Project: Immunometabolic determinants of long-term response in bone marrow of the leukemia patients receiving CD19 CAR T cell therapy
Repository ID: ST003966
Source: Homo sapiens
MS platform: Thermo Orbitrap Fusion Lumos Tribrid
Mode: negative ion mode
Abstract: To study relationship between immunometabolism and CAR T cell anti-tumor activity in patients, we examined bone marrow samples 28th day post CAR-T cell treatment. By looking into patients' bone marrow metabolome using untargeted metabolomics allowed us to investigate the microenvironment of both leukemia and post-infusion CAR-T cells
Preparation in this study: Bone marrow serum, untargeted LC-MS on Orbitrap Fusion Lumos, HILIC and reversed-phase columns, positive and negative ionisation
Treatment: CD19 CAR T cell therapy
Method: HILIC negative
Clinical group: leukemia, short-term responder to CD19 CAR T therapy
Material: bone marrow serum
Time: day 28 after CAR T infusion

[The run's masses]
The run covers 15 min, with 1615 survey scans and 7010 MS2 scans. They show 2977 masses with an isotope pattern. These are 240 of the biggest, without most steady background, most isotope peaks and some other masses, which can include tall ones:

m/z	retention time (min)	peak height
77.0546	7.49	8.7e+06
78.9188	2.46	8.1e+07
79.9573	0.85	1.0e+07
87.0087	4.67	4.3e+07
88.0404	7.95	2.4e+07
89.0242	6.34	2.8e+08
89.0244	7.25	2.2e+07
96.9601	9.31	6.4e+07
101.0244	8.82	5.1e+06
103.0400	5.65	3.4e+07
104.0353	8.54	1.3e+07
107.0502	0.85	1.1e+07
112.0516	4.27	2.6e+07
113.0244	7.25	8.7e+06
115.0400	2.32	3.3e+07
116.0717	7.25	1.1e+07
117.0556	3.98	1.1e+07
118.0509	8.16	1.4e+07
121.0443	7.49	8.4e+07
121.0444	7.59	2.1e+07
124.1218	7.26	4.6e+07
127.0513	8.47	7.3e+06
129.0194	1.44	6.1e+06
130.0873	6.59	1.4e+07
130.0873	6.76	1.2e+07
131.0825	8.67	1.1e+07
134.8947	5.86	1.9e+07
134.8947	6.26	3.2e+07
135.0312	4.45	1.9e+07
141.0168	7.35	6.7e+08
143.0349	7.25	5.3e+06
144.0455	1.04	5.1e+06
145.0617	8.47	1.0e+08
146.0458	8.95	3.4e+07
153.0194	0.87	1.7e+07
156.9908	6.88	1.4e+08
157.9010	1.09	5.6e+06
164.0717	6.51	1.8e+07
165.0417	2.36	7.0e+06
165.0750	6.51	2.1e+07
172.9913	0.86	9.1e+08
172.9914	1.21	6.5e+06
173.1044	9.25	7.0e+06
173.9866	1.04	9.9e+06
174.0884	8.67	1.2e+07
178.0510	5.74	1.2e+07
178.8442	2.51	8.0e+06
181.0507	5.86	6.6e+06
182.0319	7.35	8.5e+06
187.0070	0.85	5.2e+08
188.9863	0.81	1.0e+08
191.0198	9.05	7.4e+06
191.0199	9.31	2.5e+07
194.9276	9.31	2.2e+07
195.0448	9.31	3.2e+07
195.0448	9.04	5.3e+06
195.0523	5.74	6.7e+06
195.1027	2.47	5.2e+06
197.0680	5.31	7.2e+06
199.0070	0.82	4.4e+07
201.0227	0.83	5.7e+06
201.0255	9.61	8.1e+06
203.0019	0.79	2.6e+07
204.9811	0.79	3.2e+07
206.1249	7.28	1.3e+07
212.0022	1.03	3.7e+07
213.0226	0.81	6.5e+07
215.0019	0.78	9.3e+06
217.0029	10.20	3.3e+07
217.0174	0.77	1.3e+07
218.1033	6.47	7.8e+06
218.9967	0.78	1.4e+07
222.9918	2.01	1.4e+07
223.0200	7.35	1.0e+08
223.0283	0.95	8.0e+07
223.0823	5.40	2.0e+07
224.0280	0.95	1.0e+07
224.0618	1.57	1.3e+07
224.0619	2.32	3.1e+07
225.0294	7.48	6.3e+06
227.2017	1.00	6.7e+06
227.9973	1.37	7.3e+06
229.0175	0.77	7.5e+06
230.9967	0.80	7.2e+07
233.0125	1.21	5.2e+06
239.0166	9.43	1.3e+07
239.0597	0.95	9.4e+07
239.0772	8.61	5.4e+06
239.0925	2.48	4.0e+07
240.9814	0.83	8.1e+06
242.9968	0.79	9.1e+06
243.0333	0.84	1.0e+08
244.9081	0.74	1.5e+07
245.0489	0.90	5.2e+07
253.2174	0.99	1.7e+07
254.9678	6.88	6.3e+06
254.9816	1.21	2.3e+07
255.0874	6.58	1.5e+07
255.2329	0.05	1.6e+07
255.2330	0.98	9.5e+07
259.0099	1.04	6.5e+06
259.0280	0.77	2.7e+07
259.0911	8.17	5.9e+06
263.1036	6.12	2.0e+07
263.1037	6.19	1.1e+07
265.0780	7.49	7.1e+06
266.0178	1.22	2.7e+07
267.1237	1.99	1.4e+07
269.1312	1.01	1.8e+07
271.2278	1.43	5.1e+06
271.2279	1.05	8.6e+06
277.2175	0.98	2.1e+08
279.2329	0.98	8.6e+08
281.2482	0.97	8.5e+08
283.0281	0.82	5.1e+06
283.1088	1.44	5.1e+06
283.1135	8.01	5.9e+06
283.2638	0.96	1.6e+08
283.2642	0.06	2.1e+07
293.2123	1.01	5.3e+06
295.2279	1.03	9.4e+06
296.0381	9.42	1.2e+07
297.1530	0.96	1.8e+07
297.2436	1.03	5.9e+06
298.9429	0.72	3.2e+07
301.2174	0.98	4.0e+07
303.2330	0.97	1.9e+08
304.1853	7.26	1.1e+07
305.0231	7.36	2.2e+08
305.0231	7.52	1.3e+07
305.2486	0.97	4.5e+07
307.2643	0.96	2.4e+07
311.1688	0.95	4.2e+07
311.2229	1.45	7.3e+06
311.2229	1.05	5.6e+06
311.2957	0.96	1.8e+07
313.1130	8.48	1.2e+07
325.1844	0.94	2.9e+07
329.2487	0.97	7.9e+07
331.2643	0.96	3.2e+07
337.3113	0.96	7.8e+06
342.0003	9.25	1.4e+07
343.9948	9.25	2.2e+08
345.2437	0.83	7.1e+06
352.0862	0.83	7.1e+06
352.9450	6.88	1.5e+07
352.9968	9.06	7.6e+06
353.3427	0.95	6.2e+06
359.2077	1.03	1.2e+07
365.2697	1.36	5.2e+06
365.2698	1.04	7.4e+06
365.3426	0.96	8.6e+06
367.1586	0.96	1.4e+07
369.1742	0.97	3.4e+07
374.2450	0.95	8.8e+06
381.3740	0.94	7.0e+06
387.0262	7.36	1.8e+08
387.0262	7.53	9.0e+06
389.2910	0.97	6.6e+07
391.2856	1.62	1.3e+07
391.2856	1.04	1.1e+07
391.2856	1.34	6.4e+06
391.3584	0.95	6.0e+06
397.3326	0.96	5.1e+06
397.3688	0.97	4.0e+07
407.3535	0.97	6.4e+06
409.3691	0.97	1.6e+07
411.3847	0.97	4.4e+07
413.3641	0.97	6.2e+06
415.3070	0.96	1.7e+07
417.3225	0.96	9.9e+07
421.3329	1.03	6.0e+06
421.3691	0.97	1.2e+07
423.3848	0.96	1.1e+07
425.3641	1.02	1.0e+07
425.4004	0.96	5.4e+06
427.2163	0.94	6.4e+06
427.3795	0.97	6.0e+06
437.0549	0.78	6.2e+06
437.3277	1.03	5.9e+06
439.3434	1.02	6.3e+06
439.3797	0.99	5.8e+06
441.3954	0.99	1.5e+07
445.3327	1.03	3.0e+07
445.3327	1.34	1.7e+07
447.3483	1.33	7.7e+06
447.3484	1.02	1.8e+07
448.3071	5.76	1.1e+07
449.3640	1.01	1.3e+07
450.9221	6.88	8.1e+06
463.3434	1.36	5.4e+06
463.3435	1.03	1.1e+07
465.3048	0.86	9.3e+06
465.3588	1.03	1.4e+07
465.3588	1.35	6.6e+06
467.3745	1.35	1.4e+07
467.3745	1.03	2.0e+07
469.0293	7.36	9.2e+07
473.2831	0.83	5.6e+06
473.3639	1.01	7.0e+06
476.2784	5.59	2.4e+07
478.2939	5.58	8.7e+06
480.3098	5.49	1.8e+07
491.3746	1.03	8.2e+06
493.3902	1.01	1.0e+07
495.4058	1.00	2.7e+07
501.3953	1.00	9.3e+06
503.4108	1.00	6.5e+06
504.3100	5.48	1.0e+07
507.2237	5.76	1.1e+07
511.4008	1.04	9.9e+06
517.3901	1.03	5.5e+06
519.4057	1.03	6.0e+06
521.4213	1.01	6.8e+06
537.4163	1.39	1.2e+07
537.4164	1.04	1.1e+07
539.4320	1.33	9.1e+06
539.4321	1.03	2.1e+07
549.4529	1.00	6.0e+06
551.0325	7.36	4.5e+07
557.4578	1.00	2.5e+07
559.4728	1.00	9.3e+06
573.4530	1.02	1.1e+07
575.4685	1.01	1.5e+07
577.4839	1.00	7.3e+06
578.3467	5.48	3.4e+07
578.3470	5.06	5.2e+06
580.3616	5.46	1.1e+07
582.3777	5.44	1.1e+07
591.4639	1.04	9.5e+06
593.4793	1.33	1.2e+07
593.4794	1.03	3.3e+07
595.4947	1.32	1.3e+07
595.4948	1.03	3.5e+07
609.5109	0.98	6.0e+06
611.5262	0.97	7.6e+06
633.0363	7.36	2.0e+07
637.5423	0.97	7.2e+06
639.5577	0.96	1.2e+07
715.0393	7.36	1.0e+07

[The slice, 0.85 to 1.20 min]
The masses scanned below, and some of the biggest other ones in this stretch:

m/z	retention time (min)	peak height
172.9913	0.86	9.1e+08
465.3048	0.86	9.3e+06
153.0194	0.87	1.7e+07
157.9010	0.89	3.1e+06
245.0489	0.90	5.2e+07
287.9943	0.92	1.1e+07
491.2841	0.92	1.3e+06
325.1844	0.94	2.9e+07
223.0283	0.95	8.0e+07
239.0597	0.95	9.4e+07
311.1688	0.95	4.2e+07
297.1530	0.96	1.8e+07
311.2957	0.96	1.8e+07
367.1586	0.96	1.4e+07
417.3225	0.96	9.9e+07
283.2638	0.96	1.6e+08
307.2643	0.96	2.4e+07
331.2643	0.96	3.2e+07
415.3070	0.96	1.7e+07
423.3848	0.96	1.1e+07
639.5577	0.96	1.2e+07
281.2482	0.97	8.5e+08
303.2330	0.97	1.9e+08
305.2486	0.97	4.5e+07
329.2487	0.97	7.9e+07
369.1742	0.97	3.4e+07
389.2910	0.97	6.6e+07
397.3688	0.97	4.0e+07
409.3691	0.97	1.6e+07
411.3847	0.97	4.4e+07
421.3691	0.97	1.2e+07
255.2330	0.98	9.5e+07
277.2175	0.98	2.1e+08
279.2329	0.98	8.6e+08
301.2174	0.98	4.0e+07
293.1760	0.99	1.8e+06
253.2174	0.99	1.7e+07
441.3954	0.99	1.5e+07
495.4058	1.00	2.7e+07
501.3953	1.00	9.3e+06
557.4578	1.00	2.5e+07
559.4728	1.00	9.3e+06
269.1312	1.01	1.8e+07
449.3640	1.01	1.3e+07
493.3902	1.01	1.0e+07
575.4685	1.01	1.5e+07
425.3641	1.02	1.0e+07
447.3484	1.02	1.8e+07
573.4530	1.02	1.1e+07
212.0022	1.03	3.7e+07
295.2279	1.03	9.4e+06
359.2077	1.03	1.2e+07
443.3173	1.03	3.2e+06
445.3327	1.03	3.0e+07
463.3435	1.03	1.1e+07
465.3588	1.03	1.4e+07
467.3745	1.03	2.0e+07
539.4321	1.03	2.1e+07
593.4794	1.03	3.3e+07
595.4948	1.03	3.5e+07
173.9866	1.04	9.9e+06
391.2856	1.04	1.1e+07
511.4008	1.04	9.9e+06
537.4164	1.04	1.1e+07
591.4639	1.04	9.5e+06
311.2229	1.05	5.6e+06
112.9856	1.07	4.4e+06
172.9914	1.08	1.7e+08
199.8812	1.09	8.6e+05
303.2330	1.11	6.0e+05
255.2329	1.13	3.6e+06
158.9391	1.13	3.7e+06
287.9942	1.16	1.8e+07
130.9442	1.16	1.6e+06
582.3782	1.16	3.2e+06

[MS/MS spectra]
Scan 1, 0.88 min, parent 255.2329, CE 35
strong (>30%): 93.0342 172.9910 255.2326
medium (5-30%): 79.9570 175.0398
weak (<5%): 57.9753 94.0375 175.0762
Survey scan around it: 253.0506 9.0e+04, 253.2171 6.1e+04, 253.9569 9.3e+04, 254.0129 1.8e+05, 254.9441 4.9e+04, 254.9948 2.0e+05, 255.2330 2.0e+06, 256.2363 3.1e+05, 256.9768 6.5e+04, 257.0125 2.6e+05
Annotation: Tentative composition C16H31O2-.

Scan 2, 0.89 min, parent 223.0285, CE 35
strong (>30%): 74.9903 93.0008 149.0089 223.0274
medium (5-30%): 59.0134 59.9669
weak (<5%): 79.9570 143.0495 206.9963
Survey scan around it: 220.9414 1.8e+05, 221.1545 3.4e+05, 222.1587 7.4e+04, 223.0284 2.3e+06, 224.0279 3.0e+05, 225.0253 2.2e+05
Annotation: Formula candidates: C7H11O6S- 0.77. The first would be C7H12O6S as [M-H]-. If C7H11O6S-: fragments: 206.9963 C6H7O6S-, 149.0089 C4H5O6-, 93.0008 C2H5O2S-, 74.9903 C2H3OS-, 59.0134 C2H3O2-. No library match.

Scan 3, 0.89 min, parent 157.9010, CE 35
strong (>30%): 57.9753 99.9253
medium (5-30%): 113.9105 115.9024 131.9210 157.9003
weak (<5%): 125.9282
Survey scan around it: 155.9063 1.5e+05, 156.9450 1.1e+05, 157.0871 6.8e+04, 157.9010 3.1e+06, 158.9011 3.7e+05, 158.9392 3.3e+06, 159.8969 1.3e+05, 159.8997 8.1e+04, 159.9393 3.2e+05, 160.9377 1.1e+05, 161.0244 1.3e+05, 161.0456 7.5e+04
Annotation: Reads as inorganic or metal-containing ion.

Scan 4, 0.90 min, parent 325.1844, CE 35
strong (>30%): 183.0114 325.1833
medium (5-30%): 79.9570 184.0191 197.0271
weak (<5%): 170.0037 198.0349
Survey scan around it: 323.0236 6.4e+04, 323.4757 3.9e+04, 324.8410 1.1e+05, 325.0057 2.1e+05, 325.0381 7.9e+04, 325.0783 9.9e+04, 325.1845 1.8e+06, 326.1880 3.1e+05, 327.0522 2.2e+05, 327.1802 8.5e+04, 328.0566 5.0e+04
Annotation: [M-H]- of C18H30O3S; a weak lead is 4-dodecan-6-ylbenzenesulfonic acid, CCCCCCC(CCCCC)c1ccc(S(=O)(=O)O)cc1 or something close to it. Likely class: Benzene and substituted derivatives.
Assigned peaks:
183.0114 = C8H7O3S-
184.0191 = C8H8O3S-•
197.0271 = C9H9O3S-
325.1833 = C18H29O3S- precursor

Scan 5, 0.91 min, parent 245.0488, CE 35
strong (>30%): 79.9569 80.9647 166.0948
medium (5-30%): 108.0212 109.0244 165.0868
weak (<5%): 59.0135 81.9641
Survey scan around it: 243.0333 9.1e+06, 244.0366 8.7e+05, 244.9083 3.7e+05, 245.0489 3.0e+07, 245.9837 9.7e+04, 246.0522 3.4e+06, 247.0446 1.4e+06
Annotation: Ion C10H13O5S-, likely [M-H]- of C10H14O5S; structure open. Likely class: Organic sulfuric acids and derivatives.
Assigned peaks:
59.0135 = C2H3O2-
80.9647 = HO3S-
Structure candidates for C10H14O5S [M-H]-, most likely first:
(3-tert-butyl-4-hydroxyphenyl) hydrogen sulfate, CC(C)(C)c1cc(OS(=O)(=O)O)ccc1O, p=0.17
none of these, p=0.83

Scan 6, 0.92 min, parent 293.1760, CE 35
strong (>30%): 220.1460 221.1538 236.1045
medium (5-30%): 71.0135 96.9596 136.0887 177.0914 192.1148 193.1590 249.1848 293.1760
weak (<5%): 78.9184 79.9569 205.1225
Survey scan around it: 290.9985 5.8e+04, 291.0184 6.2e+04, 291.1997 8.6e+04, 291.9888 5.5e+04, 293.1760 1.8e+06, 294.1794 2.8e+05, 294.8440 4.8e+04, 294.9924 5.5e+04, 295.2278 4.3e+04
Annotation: [M-H]- of C17H26O4; probably CC(C)(C)C1=CC(O)(CCC(=O)O)C=C(C(C)(C)C)C1=O or a near isomer. Likely class: Prenol lipids.
Assigned peaks:
71.0135 = C3H3O2-
136.0887 = C9H12O-•
177.0914 = C11H13O2-
192.1148 = C12H16O2-•
193.1590 = C13H21O-
220.1460 = C14H20O2-•
221.1538 = C14H21O2- loss of C3H4O2
236.1045 = C13H16O4-•
249.1848 = C16H25O2- loss of CO2
293.1760 = C17H25O4- precursor
Structure candidates for C17H26O4 [M-H]-, most likely first:
CC(C)(C)C1=CC(O)(CCC(=O)O)C=C(C(C)(C)C)C1=O, p=0.48
none of these, p=0.52

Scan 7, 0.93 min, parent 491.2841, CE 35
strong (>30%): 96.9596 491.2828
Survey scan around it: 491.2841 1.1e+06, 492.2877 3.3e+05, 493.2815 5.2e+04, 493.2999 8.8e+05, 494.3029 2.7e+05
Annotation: Tentative composition C28H43O5S-. Likely class: Steroids and steroid derivatives.
Assigned peaks:
96.9596 = HO4S-
491.2828 = C28H43O5S- precursor

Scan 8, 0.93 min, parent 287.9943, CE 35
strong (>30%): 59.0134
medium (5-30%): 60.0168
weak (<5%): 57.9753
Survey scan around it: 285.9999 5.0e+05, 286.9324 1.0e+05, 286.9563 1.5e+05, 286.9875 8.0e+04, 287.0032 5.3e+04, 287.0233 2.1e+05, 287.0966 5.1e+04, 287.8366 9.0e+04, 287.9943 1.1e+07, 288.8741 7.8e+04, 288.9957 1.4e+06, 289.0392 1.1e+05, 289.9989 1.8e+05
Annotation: By mass alone: 59.0134 C2H3O2-. Formula candidates: C8H8N3O5P2- 0.14. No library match.

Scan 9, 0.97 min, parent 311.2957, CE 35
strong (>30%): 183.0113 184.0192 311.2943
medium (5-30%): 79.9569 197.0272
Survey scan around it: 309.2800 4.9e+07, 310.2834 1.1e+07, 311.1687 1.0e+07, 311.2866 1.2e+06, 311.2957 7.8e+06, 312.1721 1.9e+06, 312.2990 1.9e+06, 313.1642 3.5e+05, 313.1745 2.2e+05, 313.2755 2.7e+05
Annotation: Tentative composition C20H39O2-. Some main peaks are unassigned, so the spectrum may be mixed. The spectrum may be mixed.

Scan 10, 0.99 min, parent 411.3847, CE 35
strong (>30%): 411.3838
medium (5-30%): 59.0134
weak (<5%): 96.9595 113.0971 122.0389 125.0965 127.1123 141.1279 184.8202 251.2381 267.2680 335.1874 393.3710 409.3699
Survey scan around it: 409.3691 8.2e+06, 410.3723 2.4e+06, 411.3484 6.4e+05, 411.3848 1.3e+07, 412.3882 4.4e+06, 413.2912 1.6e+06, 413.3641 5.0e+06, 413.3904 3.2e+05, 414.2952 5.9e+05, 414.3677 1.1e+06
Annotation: Ion C26H51O3-, likely [M-H]- of C26H52O3; structure open. Likely class: Fatty Acyls.
Assigned peaks:
59.0134 = C2H3O2-
113.0971 = C7H13O-
125.0965 = C8H13O-
127.1123 = C8H15O-
141.1279 = C9H17O-
267.2680 = C18H35O-
393.3710 = C26H49O2- loss of H2O
411.3838 = C26H51O3- precursor
Structure candidates for C26H52O3 [M-H]-, most likely first:
9-hydroxyhexacosanoic acid, CCCCCCCCCCCCCCCCCC(O)CCCCCCCC(=O)O, p=0.18
18-hydroxyhexacosanoic acid, CCCCCCCCC(O)CCCCCCCCCCCCCCCCC(=O)O, p=0.04
10-hydroxyhexacosanoic acid, CCCCCCCCCCCCCCCCC(O)CCCCCCCCC(=O)O, p=0.04
none of these, p=0.74

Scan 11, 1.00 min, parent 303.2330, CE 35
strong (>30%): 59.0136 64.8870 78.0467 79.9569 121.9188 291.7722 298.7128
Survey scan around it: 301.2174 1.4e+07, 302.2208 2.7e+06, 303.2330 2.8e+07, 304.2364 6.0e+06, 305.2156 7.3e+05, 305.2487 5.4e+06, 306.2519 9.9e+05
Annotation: Ion C20H31O2-, likely [M-H]- of C20H32O2; structure open. Some main peaks are unassigned, so the spectrum may be mixed.

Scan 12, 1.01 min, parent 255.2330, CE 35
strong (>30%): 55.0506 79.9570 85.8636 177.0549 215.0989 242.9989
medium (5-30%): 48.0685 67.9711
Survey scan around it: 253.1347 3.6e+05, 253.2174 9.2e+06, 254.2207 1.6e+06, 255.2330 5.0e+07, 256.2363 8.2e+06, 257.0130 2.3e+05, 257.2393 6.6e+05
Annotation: Tentative composition C16H31O2-. Some main peaks are unassigned, so the spectrum may be mixed.

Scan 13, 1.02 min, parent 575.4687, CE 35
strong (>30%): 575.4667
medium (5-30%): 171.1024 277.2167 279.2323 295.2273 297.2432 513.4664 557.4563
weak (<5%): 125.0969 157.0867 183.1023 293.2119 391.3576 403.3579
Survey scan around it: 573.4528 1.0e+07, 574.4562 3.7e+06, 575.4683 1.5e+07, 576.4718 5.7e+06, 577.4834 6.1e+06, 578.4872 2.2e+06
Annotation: Ion C36H63O5-, likely [M-H]- of C36H64O5; structure open. Likely class: Fatty Acyls.
Assigned peaks:
125.0969 = C8H13O-
157.0867 = C8H13O3-
171.1024 = C9H15O3-
183.1023 = C10H15O3-
277.2167 = C18H29O2-
279.2323 = C18H31O2-
295.2273 = C18H31O3-
513.4664 = C35H61O2- loss of CH2O3
557.4563 = C36H61O4- loss of H2O
575.4667 = C36H63O5- precursor

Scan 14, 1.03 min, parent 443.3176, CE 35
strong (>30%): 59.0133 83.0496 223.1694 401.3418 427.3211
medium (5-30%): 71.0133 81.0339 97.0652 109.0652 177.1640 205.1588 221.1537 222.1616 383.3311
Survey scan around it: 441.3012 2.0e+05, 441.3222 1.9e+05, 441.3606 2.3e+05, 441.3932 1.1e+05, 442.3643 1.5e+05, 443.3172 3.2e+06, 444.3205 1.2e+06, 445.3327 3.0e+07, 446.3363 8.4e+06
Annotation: By mass alone: 109.0652 C7H9O-, 97.0652 C6H9O-, 83.0496 C5H7O-, 81.0339 C5H5O-, 71.0133 C3H3O2-, 59.0133 C2H3O2-. No confident formula. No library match.

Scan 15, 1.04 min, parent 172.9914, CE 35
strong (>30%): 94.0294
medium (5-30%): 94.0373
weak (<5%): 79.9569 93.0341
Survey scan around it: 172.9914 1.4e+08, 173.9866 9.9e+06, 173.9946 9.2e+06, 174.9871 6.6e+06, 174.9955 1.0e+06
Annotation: Composition C6H5O4S-; not identified further. Some main peaks are unassigned, so the spectrum may be mixed.

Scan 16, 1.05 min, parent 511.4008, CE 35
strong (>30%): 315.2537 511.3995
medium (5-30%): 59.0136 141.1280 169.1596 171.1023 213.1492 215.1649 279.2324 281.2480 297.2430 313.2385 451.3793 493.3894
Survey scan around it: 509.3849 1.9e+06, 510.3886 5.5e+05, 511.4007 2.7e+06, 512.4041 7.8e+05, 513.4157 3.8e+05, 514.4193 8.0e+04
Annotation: Tentative composition C30H55O6-.

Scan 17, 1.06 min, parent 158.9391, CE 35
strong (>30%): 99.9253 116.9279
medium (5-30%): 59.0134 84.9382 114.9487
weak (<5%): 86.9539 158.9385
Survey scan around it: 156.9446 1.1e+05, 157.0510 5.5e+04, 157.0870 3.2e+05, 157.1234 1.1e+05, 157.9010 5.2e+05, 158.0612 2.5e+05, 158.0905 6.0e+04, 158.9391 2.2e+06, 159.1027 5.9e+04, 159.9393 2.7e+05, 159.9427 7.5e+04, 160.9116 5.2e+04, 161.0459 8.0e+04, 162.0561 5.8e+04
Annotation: Reads as inorganic or metal-containing ion.

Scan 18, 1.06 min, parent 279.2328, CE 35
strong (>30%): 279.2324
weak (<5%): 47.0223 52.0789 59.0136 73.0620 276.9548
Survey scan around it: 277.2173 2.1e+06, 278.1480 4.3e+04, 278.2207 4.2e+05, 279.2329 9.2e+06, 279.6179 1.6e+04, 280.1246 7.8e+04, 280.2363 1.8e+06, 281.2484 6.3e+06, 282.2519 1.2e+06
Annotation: Tentative composition C18H31O2-. May be an in-source fragment.

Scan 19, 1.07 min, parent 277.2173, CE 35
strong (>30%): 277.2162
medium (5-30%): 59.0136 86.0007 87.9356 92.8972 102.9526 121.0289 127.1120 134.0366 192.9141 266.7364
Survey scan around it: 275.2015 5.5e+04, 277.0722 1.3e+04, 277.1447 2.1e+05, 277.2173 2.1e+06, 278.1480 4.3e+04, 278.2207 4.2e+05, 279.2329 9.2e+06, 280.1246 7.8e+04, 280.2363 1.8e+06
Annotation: Tentative composition C18H29O2-. May be an in-source fragment.

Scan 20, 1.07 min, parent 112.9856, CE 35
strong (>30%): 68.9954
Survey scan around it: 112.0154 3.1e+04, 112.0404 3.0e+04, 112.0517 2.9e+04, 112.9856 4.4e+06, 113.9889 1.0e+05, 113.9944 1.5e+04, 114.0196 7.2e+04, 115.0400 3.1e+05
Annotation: [M-H]- of C2HF3O2; a weak lead is Trifluoroacetic acid, O=C(O)C(F)(F)F or something close to it. Likely class: Carboxylic acids and derivatives.
Assigned peaks:
68.9954 = CF3- loss of CO2
Structure candidates for C2HF3O2 [M-H]-, most likely first:
Trifluoroacetic acid, O=C(O)C(F)(F)F, p=0.49
none of these, p=0.51

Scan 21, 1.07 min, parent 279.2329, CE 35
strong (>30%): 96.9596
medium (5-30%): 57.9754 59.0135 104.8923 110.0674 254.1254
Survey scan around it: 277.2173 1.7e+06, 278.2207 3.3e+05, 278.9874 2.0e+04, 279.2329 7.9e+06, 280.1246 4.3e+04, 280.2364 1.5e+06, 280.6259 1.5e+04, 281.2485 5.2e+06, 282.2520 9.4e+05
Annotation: Tentative composition C18H31O2-. May be an in-source fragment. Some main peaks are unassigned, so the spectrum may be mixed.

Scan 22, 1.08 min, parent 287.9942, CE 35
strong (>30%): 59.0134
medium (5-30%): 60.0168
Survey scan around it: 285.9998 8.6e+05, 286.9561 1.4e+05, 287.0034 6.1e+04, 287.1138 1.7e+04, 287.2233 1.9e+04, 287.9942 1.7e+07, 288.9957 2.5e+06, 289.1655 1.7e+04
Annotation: By mass alone: 59.0134 C2H3O2-. Formula candidates: C8H8N3O5P2- 0.27. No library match.

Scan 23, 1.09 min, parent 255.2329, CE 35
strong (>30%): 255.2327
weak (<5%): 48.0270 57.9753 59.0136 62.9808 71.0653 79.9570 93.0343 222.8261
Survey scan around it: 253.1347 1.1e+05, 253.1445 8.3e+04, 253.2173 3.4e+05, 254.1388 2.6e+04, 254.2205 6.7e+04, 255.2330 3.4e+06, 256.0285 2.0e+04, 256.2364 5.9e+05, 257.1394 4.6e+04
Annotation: Composition C16H31O2-; not identified further. May be an in-source fragment.

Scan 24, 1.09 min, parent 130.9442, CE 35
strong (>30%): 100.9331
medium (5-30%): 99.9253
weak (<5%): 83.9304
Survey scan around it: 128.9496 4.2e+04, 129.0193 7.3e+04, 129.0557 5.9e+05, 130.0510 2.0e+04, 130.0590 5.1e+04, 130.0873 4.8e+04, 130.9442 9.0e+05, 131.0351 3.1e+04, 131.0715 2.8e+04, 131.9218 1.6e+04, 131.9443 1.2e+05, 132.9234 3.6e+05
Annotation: Reads as inorganic or metal-containing ion.

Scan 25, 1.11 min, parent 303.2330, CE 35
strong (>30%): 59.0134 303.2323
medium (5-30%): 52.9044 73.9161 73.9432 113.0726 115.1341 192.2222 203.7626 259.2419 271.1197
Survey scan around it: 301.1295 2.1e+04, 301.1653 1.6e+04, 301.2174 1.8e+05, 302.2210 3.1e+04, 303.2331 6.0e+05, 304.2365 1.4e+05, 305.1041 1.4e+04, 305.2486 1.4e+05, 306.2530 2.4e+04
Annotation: A weak lead: FA 20:4, C20H32O2, [M-H]-.
Assigned peaks:
59.0134 = C2H3O2-
259.2419 = C19H31- loss of CO2
303.2323 = C20H31O2- precursor

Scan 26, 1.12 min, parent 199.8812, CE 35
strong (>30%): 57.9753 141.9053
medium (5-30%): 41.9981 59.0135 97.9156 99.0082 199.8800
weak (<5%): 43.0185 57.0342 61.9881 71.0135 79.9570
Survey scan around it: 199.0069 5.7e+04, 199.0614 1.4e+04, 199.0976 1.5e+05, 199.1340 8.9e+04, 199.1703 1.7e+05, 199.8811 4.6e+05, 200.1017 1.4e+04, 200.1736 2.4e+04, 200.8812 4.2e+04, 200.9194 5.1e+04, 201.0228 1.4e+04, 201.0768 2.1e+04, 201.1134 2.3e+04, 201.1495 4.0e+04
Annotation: No confident formula. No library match.

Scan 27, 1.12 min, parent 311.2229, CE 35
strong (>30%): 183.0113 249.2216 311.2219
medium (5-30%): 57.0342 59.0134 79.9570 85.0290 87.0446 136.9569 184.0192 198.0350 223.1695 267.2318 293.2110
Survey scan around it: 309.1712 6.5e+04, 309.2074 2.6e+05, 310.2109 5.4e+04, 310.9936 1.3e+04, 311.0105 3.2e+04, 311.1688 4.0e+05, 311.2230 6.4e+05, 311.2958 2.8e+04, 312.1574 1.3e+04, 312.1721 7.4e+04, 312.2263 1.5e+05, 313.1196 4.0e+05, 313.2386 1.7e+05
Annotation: Ion C18H31O4-, likely [M-H]- of C18H32O4; structure open.

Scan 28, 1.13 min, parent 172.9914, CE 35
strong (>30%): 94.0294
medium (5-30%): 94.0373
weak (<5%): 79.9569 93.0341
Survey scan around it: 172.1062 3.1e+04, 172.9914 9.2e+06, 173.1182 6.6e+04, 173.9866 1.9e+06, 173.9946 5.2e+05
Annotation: Composition C6H5O4S-; not identified further. Some main peaks are unassigned, so the spectrum may be mixed.

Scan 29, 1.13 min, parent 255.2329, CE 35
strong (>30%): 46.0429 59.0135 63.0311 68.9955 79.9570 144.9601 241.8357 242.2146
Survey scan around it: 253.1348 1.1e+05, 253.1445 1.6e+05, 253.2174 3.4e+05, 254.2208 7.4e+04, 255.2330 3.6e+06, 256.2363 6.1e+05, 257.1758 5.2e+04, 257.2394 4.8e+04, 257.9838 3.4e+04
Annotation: Tentative composition C16H31O2-. May be an in-source fragment. Some main peaks are unassigned, so the spectrum may be mixed.

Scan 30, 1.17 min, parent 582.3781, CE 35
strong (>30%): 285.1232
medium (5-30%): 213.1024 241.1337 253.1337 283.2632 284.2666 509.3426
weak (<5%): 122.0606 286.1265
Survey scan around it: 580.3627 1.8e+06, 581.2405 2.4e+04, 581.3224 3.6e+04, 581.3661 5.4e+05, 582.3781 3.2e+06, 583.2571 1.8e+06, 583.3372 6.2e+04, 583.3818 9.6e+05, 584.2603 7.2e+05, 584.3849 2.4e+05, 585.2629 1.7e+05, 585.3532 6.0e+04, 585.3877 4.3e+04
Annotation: Composition C28H57NO9P-; not identified further. A better scan would help confirm this.

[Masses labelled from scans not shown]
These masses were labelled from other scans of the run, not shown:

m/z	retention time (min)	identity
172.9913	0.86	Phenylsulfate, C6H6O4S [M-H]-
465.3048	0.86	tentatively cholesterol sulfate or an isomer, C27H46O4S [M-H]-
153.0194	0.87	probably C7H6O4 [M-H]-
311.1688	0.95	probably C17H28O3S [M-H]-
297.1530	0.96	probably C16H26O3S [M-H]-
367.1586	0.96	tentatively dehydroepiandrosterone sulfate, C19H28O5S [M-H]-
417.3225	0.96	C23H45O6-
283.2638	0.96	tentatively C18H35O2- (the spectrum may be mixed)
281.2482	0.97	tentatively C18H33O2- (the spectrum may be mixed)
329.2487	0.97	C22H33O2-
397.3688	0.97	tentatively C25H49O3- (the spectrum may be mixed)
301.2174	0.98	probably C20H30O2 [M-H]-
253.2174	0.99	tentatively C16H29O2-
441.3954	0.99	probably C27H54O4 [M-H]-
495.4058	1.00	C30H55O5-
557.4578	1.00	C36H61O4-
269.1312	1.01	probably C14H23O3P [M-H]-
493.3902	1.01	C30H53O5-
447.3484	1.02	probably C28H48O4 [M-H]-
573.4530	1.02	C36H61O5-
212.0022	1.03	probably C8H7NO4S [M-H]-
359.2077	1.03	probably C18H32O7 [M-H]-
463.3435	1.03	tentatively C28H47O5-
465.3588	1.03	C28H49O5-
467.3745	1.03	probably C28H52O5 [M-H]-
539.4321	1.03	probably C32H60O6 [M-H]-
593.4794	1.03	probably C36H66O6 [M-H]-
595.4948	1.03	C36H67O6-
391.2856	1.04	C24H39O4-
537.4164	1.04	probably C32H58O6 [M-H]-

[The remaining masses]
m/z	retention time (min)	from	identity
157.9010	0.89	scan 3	probably an inorganic or metal-containing ion
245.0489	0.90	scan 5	probably C10H14O5S [M-H]-
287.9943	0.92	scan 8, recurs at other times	unknown (perhaps background, or a peak's tail)
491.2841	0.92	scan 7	tentatively C28H43O5S-
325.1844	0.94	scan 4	tentatively 4-dodecan-6-ylbenzenesulfonic acid or an isomer, C18H30O3S [M-H]-, usually a lab contaminant
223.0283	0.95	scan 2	unknown
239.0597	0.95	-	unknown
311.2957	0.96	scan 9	tentatively C20H39O2- (the spectrum may be mixed)
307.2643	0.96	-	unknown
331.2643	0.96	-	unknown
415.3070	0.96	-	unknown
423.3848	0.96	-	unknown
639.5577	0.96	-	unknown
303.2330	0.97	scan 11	probably C20H32O2 [M-H]- (the spectrum may be mixed)
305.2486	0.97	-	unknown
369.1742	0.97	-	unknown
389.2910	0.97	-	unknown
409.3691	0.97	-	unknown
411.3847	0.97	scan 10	probably C26H52O3 [M-H]-
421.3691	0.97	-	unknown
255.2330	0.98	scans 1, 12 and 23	tentatively C16H31O2-
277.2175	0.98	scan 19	tentatively C18H29O2-
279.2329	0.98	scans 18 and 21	tentatively C18H31O2-
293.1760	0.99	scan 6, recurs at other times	likely CC(C)(C)C1=CC(O)(CCC(=O)O)C=C(C(C)(C)C)C1=O or an isomer, C17H26O4 [M-H]-, usually a lab contaminant (perhaps background, or a peak's tail)
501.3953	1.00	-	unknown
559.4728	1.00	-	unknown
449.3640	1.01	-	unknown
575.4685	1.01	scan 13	probably C36H64O5 [M-H]-
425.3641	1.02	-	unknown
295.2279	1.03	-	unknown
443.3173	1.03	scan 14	unknown
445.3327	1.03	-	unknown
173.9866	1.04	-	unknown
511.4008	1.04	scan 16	tentatively C30H55O6-
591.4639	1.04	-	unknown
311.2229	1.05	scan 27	probably C18H32O4 [M-H]-
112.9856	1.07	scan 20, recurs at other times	tentatively Trifluoroacetic acid or an isomer, C2HF3O2 [M-H]-, usually a lab contaminant (perhaps background, or a peak's tail)
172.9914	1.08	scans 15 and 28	probably C6H5O4S- (the spectrum may be mixed)
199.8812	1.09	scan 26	unknown
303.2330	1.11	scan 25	tentatively FA 20:4, C20H32O2 [M-H]-
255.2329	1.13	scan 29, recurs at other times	tentatively C16H31O2- (the spectrum may be mixed) (perhaps background, or a peak's tail)
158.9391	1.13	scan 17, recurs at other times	probably an inorganic or metal-containing ion (perhaps background, or a peak's tail)
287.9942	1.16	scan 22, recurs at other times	unknown (perhaps background, or a peak's tail)
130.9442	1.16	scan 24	probably an inorganic or metal-containing ion
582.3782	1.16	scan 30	probably C28H57NO9P-